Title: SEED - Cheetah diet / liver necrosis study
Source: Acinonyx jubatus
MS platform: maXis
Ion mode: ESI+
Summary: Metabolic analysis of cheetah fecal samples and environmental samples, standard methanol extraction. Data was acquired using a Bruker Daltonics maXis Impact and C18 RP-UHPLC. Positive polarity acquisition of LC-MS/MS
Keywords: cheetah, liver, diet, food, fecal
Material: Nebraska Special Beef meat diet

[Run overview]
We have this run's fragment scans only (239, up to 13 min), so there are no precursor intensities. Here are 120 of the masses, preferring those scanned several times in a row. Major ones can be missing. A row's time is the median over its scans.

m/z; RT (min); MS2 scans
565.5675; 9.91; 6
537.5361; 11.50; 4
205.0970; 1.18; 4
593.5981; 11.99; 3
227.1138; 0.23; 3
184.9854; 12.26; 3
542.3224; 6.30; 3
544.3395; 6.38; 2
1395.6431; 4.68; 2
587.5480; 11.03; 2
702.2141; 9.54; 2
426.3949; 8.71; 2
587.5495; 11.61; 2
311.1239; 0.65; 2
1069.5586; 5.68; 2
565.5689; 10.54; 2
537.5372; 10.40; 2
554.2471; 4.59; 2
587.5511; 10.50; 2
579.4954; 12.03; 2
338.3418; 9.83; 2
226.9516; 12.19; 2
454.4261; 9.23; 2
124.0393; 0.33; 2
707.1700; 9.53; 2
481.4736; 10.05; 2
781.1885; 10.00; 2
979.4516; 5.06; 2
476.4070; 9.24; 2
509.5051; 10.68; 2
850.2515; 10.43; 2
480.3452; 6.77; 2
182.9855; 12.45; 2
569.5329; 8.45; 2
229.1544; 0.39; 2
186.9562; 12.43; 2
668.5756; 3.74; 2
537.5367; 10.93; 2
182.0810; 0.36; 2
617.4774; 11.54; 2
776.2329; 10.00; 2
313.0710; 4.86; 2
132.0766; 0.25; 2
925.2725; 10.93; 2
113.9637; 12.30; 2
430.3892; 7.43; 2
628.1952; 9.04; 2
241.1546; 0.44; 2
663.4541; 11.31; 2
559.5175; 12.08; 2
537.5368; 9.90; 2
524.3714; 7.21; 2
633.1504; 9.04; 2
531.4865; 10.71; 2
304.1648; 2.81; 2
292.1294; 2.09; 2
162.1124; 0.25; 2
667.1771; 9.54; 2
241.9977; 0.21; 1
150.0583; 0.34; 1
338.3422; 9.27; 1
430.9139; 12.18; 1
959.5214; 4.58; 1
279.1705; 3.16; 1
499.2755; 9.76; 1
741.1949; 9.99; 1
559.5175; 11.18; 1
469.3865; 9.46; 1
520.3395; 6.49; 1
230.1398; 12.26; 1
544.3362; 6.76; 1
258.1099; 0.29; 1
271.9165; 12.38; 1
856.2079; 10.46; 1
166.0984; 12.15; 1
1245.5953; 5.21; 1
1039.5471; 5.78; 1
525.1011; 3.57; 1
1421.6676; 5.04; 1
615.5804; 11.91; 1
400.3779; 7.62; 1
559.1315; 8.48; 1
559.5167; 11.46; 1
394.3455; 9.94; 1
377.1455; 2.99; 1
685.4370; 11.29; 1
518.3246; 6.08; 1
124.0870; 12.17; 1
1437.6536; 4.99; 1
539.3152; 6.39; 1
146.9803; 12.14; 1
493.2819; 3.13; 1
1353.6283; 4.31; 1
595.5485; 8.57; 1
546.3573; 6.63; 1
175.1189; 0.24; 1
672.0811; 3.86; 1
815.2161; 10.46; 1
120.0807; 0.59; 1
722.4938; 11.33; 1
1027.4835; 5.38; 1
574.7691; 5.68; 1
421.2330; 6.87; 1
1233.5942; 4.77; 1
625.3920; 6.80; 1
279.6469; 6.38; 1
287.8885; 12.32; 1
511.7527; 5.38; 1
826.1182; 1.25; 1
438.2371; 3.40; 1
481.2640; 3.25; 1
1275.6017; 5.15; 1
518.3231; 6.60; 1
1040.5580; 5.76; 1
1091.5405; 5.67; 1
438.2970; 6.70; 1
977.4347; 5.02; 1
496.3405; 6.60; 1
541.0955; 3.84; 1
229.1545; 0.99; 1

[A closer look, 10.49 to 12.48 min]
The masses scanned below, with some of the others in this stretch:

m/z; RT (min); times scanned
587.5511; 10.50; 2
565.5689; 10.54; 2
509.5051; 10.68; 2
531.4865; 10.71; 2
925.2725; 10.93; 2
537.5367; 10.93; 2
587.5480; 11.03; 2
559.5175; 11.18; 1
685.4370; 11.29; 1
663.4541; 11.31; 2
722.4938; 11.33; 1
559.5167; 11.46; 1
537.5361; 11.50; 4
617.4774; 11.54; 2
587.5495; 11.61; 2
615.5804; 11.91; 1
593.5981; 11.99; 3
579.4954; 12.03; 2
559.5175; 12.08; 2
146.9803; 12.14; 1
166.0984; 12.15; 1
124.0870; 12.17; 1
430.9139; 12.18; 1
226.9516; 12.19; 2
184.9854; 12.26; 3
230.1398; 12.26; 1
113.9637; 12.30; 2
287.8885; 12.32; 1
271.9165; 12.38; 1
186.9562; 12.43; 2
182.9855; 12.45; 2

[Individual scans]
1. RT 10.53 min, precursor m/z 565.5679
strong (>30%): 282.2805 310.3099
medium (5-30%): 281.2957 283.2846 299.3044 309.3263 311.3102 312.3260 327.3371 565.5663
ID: Ion formula C36H73N2O2+; adduct and structure open.
Peak formulas, by exact mass:
- 281.2957 = C18H37N2+
- 299.3044 = C18H39N2O+
- 309.3263 = C20H41N2+
- 310.3099 = C20H40NO+
- 312.3260 = C20H42NO+
- 327.3371 = C20H43N2O+
- 565.5663 = C36H73N2O2+ (precursor)

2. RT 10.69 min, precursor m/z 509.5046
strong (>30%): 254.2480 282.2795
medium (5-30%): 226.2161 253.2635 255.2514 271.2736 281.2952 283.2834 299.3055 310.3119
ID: [M+H]+ of C32H64N2O2; a weak lead is N-[2-(tetradecanoylamino)ethyl]hexadecanamide, CCCCCCCCCCCCCCCC(=O)NCCNC(=O)CCCCCCCCCCCCC or something close to it.
Peak formulas, by exact mass:
- 226.2161 = C14H28NO+
- 253.2635 = C16H33N2+
- 254.2480 = C16H32NO+
- 271.2736 = C16H35N2O+
- 281.2952 = C18H37N2+
- 282.2795 = C18H36NO+
- 299.3055 = C18H39N2O+

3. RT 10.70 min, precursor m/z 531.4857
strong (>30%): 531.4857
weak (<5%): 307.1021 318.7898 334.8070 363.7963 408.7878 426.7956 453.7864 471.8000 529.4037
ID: Appears at about the same time as scan 2, and the two masses fit one molecule, C32H64N2O2, as [M+H]+ there and [M+Na]+ here. That would make the ion C32H64N2NaO2+.

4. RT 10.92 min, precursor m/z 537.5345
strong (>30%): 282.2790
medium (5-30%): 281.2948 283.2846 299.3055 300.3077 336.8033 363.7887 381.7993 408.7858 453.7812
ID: [M+H]+ of C34H68N2O2; a weak lead is N-[2-(hexadecanoylamino)ethyl]hexadecanamide, CCCCCCCCCCCCCCCC(=O)NCCNC(=O)CCCCCCCCCCCCCCC or something close to it.
Peak formulas, by exact mass:
- 281.2948 = C18H37N2+
- 282.2790 = C18H36NO+
- 299.3055 = C18H39N2O+

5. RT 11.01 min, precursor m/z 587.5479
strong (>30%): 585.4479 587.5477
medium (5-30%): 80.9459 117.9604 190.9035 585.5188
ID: Reads as inorganic or metal-containing ion.

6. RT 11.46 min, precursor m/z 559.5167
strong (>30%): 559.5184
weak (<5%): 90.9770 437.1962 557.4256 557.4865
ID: Ion formula C34H68N2NaO2+; adduct and structure open. This ion alone may not settle the call.

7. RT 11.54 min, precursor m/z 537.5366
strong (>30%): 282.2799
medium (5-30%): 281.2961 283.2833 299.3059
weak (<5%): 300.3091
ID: [M+H]+ of C34H68N2O2; a weak lead is N-[2-(hexadecanoylamino)ethyl]hexadecanamide, CCCCCCCCCCCCCCCC(=O)NCCNC(=O)CCCCCCCCCCCCCCC or something close to it.
Peak formulas, by exact mass:
- 281.2961 = C18H37N2+
- 282.2799 = C18H36NO+
- 299.3059 = C18H39N2O+

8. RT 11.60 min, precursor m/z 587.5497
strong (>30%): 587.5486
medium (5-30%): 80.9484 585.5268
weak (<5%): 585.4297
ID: Reads as inorganic or metal-containing ion. This scan alone may not settle the call.

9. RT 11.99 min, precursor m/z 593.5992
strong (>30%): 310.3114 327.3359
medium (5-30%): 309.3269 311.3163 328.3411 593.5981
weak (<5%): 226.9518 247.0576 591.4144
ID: Likely CCCCCCCCCCCCCCCCCC(=O)NCCNC(=O)CCCCCCCCCCCCCCCCC or a close isomer (C38H76N2O2, [M+H]+).
Peak formulas, by exact mass:
- 309.3269 = C20H41N2+
- 310.3114 = C20H40NO+
- 327.3359 = C20H43N2O+
- 593.5981 = C38H77N2O2+ (precursor)

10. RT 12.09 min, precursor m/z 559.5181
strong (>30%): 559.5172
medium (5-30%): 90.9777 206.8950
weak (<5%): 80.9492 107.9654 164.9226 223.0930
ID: Reads as inorganic or metal-containing ion.

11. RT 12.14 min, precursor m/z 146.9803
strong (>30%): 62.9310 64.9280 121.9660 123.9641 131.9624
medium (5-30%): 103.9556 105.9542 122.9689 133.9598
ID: Reads as inorganic or metal-containing ion.

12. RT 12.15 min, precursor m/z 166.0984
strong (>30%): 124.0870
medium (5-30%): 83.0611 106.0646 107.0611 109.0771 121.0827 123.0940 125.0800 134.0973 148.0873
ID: Precursor loses H2O to 148.0873, C2H2O to 124.0870. Low-mass fragments fit 124.0870 C6H10N3+, 106.0646 C7H8N+.

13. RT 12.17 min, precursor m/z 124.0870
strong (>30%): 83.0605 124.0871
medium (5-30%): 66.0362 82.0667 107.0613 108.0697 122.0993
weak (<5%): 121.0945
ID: Ion formula C6H10N3+; adduct and structure open. This scan alone may not settle the call.
Peak formulas, by exact mass:
- 83.0605 = C4H7N2+ (loss of C2H3N)
- 107.0613 = C6H7N2+ (loss of NH3)
- 124.0871 = C6H10N3+ (precursor)

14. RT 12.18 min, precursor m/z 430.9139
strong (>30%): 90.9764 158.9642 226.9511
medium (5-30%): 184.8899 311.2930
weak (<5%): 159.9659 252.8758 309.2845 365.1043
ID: Reads as salt cluster ion.

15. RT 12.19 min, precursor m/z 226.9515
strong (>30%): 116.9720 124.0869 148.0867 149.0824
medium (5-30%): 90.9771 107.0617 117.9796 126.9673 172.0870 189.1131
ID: Reads as salt cluster ion. This scan alone may not settle the call.

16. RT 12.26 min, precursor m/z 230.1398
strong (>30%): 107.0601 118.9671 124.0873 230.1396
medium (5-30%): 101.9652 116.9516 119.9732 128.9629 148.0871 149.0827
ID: Best ion formula, uncertain: C12H16N5+.
Peak formulas, by exact mass:
- 107.0601 = C6H7N2+
- 124.0873 = C6H10N3+
- 148.0871 = C8H10N3+ (loss of C4H6N2)
- 149.0827 = C7H9N4+ (loss of C5H7N)
- 230.1396 = C12H16N5+ (precursor)

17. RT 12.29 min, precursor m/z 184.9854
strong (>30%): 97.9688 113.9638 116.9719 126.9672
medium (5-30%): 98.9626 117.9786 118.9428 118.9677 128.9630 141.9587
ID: Reads as inorganic or metal-containing ion.

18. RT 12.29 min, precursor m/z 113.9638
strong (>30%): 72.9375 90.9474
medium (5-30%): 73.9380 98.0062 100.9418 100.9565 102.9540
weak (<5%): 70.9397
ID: Reads as inorganic or metal-containing ion.

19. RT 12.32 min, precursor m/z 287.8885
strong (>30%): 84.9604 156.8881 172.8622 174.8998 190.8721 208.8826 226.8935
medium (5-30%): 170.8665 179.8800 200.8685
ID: Reads as inorganic or metal-containing ion.

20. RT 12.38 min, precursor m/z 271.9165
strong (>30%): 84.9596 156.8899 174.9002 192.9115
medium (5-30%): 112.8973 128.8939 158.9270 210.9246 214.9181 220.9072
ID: Reads as inorganic or metal-containing ion.

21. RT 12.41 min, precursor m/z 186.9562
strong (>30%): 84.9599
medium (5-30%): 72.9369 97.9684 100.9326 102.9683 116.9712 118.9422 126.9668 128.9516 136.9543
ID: Reads as inorganic or metal-containing ion.

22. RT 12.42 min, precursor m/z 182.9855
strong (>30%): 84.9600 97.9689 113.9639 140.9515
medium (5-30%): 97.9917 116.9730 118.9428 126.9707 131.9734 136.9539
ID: Reads as inorganic or metal-containing ion.

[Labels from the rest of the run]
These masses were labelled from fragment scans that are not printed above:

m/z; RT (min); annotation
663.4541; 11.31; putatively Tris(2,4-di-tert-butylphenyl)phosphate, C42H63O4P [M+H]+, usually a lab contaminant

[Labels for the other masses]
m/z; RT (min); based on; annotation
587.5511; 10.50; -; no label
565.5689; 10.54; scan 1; C36H73N2O2+
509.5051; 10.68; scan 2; tentatively N-[2-(tetradecanoylamino)ethyl]hexadecanamide or an isomer, C32H64N2O2 [M+H]+, usually a lab contaminant
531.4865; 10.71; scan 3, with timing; probably [M+Na]+ of the molecule that gives 509.5051 (C32H64N2O2), usually a lab contaminant
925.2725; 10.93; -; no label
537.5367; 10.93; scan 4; tentatively N-[2-(hexadecanoylamino)ethyl]hexadecanamide or an isomer, C34H68N2O2 [M+H]+, usually a lab contaminant
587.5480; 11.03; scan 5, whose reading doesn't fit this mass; no label
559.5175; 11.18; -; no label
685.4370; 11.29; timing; probably [M+Na]+ of the molecule that gives 663.4541 (putatively Tris(2,4-di-tert-butylphenyl)phosphate), usually a lab contaminant
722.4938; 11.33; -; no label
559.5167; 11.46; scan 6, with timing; probably [M+Na]+ of the molecule that gives 537.5361 (tentatively N-[2-(hexadecanoylamino)ethyl]hexadecanamide or an isomer), usually a lab contaminant
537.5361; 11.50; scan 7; tentatively N-[2-(hexadecanoylamino)ethyl]hexadecanamide or an isomer, C34H68N2O2 [M+H]+, usually a lab contaminant
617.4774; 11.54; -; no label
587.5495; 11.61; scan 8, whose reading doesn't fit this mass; no label
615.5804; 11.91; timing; probably [M+Na]+ of the molecule that gives 593.5981 (C38H76N2O2), usually a lab contaminant
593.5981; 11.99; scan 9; likely CCCCCCCCCCCCCCCCCC(=O)NCCNC(=O)CCCCCCCCCCCCCCCCC or an isomer, C38H76N2O2 [M+H]+, usually a lab contaminant
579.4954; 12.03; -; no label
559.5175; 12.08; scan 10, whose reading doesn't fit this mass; no label
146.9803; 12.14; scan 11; probably an inorganic or metal-containing ion
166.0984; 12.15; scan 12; no label
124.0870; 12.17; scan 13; probably C6H10N3+
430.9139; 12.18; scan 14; probably a salt cluster ion
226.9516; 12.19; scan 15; probably a salt cluster ion
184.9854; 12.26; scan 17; probably an inorganic or metal-containing ion
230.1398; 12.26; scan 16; tentatively C12H16N5+
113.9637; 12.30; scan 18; probably an inorganic or metal-containing ion
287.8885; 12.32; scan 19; probably an inorganic or metal-containing ion
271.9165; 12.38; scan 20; probably an inorganic or metal-containing ion
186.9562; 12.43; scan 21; probably an inorganic or metal-containing ion
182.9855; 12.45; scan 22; probably an inorganic or metal-containing ion

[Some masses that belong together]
- At 10.68 min, 2 masses probably come from one molecule, tentatively N-[2-(tetradecanoylamino)ethyl]hexadecanamide or an isomer (C32H64N2O2), usually a lab contaminant: 509.5051 [M+H]+ and 531.4865 [M+Na]+.
- At 11.31 min, 2 masses probably come from one molecule, putatively Tris(2,4-di-tert-butylphenyl)phosphate (C42H63O4P), usually a lab contaminant: 663.4541 [M+H]+ and 685.4370 [M+Na]+.
- At 11.50 min, 2 masses probably come from one molecule, tentatively N-[2-(hexadecanoylamino)ethyl]hexadecanamide or an isomer (C34H68N2O2), usually a lab contaminant: 537.5361 [M+H]+ and 559.5167 [M+Na]+.
- At 11.99 min, 2 masses probably come from one molecule, likely CCCCCCCCCCCCCCCCCC(=O)NCCNC(=O)CCCCCCCCCCCCCCCCC or an isomer (C38H76N2O2), usually a lab contaminant: 593.5981 [M+H]+ and 615.5804 [M+Na]+.